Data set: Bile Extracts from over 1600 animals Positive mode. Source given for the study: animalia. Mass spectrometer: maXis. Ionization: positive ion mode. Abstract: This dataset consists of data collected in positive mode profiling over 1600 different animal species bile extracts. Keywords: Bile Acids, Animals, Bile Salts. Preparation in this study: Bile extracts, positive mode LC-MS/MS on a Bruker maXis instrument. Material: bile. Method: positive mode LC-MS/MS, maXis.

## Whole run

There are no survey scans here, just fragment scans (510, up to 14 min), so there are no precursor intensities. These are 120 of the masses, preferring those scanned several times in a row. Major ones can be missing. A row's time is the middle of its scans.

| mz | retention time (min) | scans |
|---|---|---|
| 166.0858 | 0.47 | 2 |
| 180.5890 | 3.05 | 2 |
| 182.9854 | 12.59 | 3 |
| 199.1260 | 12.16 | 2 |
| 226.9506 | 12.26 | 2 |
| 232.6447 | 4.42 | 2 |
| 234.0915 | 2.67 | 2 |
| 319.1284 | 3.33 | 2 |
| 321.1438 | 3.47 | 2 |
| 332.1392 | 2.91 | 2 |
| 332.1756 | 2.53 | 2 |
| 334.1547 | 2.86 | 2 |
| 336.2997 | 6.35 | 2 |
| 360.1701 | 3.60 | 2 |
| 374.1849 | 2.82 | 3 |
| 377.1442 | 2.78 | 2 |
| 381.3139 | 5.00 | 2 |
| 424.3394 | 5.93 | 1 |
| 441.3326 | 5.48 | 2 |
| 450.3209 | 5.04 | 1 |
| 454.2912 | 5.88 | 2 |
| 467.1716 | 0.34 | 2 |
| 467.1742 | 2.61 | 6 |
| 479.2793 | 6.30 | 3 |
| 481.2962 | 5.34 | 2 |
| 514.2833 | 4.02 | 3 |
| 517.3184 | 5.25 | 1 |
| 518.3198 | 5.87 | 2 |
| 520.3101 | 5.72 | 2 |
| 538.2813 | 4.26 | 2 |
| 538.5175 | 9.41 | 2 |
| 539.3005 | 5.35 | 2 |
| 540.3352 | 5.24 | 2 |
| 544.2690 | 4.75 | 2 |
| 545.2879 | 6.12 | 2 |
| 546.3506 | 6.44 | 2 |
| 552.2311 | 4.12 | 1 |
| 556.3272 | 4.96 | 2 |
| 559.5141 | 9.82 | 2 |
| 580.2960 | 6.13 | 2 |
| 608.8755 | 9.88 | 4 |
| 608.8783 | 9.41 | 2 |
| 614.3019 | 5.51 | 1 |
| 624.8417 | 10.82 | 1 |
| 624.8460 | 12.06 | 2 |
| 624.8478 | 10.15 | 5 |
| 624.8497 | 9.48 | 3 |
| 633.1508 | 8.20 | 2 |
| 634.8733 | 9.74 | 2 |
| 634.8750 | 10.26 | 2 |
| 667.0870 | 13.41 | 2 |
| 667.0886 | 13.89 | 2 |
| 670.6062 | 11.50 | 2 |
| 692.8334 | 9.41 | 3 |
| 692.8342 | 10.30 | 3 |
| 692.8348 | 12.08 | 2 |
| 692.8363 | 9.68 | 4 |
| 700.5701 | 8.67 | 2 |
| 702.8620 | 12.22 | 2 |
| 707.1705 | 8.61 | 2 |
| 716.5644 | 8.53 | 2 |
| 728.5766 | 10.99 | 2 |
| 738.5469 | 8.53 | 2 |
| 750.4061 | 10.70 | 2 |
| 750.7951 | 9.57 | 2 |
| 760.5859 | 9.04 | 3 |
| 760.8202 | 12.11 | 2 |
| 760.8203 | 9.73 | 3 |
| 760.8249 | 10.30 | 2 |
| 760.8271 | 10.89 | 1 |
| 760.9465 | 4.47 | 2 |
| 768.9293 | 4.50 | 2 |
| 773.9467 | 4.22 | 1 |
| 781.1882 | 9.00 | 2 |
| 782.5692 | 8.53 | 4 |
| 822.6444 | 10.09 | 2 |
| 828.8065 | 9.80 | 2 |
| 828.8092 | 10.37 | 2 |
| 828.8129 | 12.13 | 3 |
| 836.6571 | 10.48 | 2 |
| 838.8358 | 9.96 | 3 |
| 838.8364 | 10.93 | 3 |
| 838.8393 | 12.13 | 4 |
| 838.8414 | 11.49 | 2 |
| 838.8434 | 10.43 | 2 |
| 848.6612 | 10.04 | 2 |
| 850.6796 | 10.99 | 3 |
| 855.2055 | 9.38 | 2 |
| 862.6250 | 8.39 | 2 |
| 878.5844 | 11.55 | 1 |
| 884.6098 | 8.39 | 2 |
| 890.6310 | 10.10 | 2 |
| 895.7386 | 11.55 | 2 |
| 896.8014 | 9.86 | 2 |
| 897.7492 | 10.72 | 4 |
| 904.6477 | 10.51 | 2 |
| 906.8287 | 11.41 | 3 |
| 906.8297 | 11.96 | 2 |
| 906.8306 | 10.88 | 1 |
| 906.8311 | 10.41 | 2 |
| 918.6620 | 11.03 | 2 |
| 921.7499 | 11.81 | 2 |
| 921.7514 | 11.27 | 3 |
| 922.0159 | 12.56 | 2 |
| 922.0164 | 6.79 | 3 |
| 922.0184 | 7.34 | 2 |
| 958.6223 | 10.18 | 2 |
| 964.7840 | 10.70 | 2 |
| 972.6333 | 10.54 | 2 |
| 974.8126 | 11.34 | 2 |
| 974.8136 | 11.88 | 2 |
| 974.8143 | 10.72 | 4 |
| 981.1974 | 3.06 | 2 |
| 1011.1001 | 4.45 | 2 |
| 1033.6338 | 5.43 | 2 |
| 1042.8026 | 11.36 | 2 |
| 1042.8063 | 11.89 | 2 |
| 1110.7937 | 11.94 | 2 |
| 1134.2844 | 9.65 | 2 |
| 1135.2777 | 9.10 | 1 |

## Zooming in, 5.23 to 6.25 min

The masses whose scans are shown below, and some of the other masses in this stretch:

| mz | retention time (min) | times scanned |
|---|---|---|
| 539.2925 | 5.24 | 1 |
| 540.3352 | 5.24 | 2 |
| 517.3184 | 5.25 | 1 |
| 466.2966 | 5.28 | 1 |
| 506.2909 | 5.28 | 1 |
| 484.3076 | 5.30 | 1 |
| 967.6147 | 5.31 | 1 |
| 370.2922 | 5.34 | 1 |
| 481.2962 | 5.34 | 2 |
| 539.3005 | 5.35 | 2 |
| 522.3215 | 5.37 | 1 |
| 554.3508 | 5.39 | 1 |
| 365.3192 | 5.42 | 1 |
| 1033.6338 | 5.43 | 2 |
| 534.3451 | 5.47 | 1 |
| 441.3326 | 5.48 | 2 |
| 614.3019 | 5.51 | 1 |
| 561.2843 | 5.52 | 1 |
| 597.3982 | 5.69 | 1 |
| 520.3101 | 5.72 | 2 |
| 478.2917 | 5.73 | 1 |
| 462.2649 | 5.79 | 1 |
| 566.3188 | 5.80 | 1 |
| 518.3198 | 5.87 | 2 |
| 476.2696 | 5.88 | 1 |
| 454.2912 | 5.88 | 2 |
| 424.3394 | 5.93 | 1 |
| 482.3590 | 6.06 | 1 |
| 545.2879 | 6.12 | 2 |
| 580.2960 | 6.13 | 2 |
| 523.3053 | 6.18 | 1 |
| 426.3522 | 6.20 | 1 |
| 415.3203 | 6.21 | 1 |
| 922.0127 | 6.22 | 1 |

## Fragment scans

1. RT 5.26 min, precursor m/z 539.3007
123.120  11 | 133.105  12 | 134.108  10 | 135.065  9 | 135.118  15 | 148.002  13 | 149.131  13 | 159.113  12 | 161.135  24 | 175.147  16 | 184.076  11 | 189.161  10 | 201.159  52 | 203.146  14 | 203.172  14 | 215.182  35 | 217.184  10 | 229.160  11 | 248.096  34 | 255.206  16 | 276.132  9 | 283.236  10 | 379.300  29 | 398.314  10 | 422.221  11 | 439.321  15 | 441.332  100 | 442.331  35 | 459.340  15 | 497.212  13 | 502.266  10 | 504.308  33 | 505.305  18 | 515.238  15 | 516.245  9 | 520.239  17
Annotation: Likely formula C27H48O7S ([M+Na]+, ion C27H48NaO7S+). Estimated probability 0.90. Likely class: Steroids and steroid derivatives. This ion alone may not settle the call.
Fragment ions:
  459.340 C27H48NaO4+ (loss of SO3)
  441.332 C27H46NaO3+ (loss of H2O4S)
  229.160 C13H25OS+
  215.182 C13H27S+
  203.146 C11H23OS+
  175.147 C13H19+
  161.135 C9H21S+
  149.131 C11H17+
  135.065 C5H11O4+
  133.105 C7H17S+

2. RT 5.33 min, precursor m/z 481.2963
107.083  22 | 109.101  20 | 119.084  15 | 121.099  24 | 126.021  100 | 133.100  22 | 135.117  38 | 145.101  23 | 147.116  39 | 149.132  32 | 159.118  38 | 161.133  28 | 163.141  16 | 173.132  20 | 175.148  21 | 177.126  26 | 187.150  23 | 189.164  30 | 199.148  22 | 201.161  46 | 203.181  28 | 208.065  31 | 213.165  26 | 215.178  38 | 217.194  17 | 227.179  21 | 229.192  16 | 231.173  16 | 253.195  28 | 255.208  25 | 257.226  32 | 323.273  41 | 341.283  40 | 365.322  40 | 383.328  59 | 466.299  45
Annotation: Likely formula C27H48O7S ([M+H-2H2O]+, ion C27H45O5S+). Estimated probability 0.77. Likely class: Steroids and steroid derivatives. A better scan would help confirm this.
Fragment ions:
  383.328 C27H43O+ (loss of H2O4S)
  365.322 C24H45S+
  257.226 C19H29+
  255.208 C19H27+
  253.195 C19H25+
  231.173 C16H23O+
  229.192 C17H25+
  227.179 C17H23+
  217.194 C16H25+
  215.178 C16H23+
  213.165 C13H25S+
  203.181 C12H27S+
  199.148 C15H19+
  187.150 C11H23S+
  177.126 C12H17O+
  175.148 C13H19+
  173.132 C13H17+
  159.118 C9H19S+
  149.132 C11H17+
  147.116 C11H15+
  145.101 C11H13+
  133.100 C10H13+
  119.084 C9H11+
  109.101 C8H13+

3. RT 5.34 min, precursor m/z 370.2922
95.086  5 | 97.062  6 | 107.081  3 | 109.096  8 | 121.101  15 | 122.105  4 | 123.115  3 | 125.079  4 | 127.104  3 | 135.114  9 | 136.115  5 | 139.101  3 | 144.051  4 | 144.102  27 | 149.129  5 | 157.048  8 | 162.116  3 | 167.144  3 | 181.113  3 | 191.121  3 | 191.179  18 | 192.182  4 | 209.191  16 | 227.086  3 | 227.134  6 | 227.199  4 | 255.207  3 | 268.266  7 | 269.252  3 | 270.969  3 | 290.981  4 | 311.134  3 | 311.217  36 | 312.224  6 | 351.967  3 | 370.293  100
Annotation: The ion is C21H40NO4+. A better scan would help confirm this.

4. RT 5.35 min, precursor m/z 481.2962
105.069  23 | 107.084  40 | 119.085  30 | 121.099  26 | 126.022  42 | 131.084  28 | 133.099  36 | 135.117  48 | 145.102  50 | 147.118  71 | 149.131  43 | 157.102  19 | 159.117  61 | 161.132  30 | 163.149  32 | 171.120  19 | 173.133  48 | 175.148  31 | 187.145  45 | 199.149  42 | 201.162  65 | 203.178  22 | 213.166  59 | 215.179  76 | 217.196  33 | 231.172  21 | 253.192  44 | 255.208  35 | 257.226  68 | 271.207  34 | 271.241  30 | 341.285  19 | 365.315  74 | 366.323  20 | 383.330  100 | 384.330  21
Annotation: Likely formula C27H48O7S ([M+H-2H2O]+, ion C27H45O5S+). Estimated probability 0.76. Likely class: Steroids and steroid derivatives. A better scan would help confirm this.
Fragment ions:
  383.330 C27H43O+ (loss of H2O4S)
  341.285 C21H41OS+
  271.241 C20H31+
  271.207 C16H31OS+
  257.226 C19H29+
  255.208 C19H27+
  253.192 C19H25+
  231.172 C16H23O+
  217.196 C13H29S+
  215.179 C16H23+
  213.166 C13H25S+
  203.178 C15H23+
  201.162 C15H21+
  175.148 C13H19+
  173.133 C13H17+
  171.120 C10H19S+
  161.132 C12H17+
  159.117 C12H15+
  149.131 C11H17+
  147.118 C8H19S+
  135.117 C10H15+
  131.084 C10H11+
  119.085 C9H11+
  107.084 C8H11+
  105.069 C8H9+

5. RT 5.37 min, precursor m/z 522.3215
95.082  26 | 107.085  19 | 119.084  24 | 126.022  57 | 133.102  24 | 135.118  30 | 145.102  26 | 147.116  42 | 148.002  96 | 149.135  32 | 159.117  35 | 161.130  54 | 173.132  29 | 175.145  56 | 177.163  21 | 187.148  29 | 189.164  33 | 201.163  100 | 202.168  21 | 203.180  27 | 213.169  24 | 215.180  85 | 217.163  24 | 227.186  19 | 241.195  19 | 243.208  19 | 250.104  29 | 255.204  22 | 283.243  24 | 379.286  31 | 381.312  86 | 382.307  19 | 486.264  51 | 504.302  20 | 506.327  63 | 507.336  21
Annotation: Tentative composition C29H48NO5S+. Estimated probability 0.62.
Fragment ions:
  382.307 C26H40NO+
  381.312 C27H41O+
  379.286 C20H43O4S+
  283.243 C18H35S+
  243.208 C18H27+
  241.195 C18H25+
  215.180 C13H27S+
  201.163 C15H21+
  189.164 C14H21+
  187.148 C14H19+
  177.163 C13H21+
  173.132 C13H17+
  147.116 C11H15+
  126.022 C2H8NO3S+
  119.084 C9H11+
  107.085 C8H11+

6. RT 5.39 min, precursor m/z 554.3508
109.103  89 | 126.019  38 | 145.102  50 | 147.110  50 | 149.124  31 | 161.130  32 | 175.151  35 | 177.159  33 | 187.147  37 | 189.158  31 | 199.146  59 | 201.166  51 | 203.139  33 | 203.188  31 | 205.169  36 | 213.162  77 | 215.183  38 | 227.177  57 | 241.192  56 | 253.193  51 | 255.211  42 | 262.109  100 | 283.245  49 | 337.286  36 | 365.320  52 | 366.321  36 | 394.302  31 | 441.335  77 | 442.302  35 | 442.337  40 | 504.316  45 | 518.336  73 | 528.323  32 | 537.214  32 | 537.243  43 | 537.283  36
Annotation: Tentative composition C30H52NO6S+. A better scan would help confirm this. Estimated probability 0.60.
Fragment ions:
  337.286 C25H37+
  283.245 C18H35S+
  262.109 C11H20NO4S+
  253.193 C19H25+
  241.192 C18H25+
  227.177 C17H23+
  215.183 C13H27S+
  213.162 C16H21+
  201.166 C12H25S+
  199.146 C15H19+
  187.147 C14H19+
  175.151 C10H23S+
  126.019 C5H4NO3+

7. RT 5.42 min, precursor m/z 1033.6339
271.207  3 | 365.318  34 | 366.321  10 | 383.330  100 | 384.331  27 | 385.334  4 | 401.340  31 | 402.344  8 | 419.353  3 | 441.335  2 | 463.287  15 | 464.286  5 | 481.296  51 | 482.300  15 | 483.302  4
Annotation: Tentative composition C54H97O14S2+. Estimated probability 0.57.
Fragment ions:
  365.318 C27H41+

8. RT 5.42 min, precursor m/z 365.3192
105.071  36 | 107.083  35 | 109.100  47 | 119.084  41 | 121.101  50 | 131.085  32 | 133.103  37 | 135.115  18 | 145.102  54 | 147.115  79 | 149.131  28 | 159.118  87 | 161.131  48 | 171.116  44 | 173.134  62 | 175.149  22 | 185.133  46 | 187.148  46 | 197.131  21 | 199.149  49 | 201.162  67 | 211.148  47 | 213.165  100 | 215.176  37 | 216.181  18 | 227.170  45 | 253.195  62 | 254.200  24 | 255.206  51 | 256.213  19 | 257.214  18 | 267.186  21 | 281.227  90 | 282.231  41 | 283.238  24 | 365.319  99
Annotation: Tentative composition C27H41+.

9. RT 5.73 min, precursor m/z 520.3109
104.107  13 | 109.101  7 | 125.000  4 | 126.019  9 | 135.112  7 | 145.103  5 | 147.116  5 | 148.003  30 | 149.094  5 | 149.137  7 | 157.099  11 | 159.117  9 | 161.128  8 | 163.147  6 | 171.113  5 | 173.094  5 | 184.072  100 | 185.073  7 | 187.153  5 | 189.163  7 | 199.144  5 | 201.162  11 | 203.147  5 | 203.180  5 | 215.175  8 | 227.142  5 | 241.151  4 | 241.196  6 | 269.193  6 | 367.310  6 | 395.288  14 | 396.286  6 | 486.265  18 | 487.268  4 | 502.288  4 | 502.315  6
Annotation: Small ions: 163.147 C12H19+, 159.117 C12H15+, 147.116 C11H15+, 126.019 C5H4NO3+, 109.101 C8H13+, 104.107 C5H14NO+.

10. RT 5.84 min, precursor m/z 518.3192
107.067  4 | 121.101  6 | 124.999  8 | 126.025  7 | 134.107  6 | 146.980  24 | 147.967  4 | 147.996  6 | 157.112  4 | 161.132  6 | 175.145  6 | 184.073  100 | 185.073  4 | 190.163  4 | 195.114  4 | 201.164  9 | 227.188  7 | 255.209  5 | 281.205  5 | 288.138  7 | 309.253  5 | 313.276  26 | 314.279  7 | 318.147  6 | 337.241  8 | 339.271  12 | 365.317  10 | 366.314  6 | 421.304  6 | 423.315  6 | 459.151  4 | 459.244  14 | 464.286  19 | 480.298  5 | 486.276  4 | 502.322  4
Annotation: The ion is C24H50NNaO7P+. Estimated probability 0.98. Likely class: Glycerophospholipids. A better scan would help confirm this.
Fragment ions:
  459.244 C21H41NaO7P+ (loss of C3H9N)
  421.304 C22H46O5P+ (loss of C2H4NNaO2)
  366.314 C19H45NO3P+
  365.317 C20H46O3P+
  313.276 C22H35N+•
  255.209 C19H27+
  201.164 C15H21+
  161.132 C12H17+
  146.980 C2H5NaO4P+
  121.101 C9H13+

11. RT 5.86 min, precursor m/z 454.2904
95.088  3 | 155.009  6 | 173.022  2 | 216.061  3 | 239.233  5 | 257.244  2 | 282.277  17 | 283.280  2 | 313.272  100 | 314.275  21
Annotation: [M+H]+ of LPE 16:0, C21H44NO7P (rule-based lipid annotation). Branching and the place of the chain on the backbone are not determined.
Fragment ions:
  313.272 C19H37O3+
  282.277 C18H36NO+
  155.009 C3H8O5P+

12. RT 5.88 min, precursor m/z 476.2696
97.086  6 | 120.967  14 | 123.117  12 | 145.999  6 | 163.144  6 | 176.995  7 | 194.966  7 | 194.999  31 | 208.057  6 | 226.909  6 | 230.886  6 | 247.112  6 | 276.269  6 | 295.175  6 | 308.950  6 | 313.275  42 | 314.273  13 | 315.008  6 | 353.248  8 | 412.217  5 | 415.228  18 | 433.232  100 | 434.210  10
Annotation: Comes out with scan 11, and together they fit one molecule, C21H44NO7P, as [M+H]+ there and [M+Na]+ here. A weak lead: LPE 16:0, C21H44NO7P, [M+Na]+. Estimated probability 0.59.
Fragment ions:
  433.232 C19H39NaO7P+ (loss of C2H5N)
  276.269 C19H34N+
  194.966 C2H5NaO7P+
  145.999 C4H5NO3P+
  123.117 C9H15+
  120.967 C2H2O4P+

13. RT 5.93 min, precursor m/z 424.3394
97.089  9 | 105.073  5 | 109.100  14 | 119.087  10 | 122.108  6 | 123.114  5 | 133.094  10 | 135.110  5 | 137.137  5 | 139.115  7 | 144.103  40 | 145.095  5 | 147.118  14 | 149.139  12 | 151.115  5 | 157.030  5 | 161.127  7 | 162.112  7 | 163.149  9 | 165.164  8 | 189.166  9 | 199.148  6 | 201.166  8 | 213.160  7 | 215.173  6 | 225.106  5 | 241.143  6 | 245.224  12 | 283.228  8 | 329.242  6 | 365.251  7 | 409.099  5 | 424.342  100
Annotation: The ion is C25H46NO4+.

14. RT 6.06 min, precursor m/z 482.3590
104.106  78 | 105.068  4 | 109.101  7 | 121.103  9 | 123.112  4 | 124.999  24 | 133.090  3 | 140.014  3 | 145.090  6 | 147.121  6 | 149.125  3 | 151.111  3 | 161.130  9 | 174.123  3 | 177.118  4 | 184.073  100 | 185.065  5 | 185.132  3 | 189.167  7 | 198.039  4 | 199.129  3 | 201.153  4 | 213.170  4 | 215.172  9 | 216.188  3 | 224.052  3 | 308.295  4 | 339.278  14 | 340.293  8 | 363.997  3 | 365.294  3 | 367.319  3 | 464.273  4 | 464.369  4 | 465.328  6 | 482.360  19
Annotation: Likely formula C24H52NO6P ([M+H]+, ion C24H53NO6P+). Estimated probability 0.88. Likely class: Glycerophospholipids. A better scan would help confirm this.
Fragment ions:
  482.360 precursor
  465.328 C24H50O6P+ (loss of NH3)
  184.073 C5H15NO4P+
  124.999 C2H6O4P+
  109.101 C8H13+
  104.106 C5H14NO+

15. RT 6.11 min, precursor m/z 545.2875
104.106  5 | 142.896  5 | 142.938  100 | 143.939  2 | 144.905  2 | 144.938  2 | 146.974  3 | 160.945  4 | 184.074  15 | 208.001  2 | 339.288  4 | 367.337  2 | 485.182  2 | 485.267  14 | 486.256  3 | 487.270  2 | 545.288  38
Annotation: Neutral losses: C2H4O2 to 485.267. Small ions: 104.106 C5H14NO+.

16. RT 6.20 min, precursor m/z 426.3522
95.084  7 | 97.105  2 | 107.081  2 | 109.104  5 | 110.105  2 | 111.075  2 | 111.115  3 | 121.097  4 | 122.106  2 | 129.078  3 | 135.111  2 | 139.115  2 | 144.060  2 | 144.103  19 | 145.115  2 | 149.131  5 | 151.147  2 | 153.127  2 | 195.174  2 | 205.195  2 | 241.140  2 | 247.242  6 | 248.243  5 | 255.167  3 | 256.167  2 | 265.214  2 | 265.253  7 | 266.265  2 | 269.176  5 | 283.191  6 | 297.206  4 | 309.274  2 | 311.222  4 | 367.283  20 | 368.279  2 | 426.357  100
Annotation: Small ions: 153.127 C10H17O+, 151.147 C11H19+, 149.131 C11H17+.

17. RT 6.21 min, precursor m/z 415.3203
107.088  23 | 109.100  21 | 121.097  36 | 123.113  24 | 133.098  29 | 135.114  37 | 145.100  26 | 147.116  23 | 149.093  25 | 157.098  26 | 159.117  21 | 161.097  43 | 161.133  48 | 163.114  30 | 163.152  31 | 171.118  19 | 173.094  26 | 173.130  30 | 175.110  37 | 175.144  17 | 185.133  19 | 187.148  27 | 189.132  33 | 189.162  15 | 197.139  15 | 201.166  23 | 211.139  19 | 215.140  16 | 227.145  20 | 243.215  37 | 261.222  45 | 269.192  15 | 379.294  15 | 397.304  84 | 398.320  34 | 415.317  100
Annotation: Tentative composition C27H43O3+. A better scan would help confirm this.

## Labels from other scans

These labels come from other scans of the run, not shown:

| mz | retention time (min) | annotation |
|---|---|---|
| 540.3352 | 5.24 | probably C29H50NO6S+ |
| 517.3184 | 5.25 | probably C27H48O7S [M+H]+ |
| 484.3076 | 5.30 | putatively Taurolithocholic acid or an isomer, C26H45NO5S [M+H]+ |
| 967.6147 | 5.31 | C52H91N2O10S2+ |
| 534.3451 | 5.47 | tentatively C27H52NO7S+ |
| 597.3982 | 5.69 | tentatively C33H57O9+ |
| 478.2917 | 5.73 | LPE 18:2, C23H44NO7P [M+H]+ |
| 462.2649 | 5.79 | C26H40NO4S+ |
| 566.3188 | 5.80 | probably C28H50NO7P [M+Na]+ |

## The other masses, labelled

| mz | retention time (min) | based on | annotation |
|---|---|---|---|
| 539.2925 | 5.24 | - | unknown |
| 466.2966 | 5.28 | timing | probably [M+H-H2O]+ of the molecule that gives 484.3076 (putatively Taurolithocholic acid or an isomer) |
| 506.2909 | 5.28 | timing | probably [M+Na]+ of the molecule that gives 484.3076 (putatively Taurolithocholic acid or an isomer) |
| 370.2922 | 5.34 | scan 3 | probably C21H40NO4+ |
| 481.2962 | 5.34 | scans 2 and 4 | probably C27H48O7S [M+H-2H2O]+ |
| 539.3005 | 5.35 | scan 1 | probably C27H48O7S [M+Na]+ |
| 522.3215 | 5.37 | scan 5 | tentatively C29H48NO5S+ |
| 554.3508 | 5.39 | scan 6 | tentatively C30H52NO6S+ |
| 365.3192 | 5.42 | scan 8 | tentatively C27H41+ |
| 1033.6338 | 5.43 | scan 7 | tentatively C54H97O14S2+ |
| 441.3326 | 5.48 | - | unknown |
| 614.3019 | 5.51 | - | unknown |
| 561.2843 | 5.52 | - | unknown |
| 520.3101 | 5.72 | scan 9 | unknown |
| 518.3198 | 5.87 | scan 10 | probably C24H50NNaO7P+ |
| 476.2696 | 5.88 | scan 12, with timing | probably [M+Na]+ of the molecule that gives 454.2912 (LPE 16:0) |
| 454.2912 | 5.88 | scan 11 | LPE 16:0, C21H44NO7P [M+H]+ |
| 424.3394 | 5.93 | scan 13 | probably C25H46NO4+ |
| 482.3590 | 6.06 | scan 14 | probably C24H52NO6P [M+H]+ |
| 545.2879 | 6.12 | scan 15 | unknown |
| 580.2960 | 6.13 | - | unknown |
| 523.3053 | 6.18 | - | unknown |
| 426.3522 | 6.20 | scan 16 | unknown |
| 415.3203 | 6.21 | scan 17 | tentatively C27H43O3+ |
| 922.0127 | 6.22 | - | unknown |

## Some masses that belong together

- At 5.30 min, 3 masses probably come from one molecule, putatively Taurolithocholic acid or an isomer (C26H45NO5S): 484.3076 [M+H]+, 506.2909 [M+Na]+ and 466.2966 [M+H-H2O]+.
- At 5.88 min, 2 masses probably come from one molecule, LPE 16:0 (C21H44NO7P): 454.2912 [M+H]+ and 476.2696 [M+Na]+.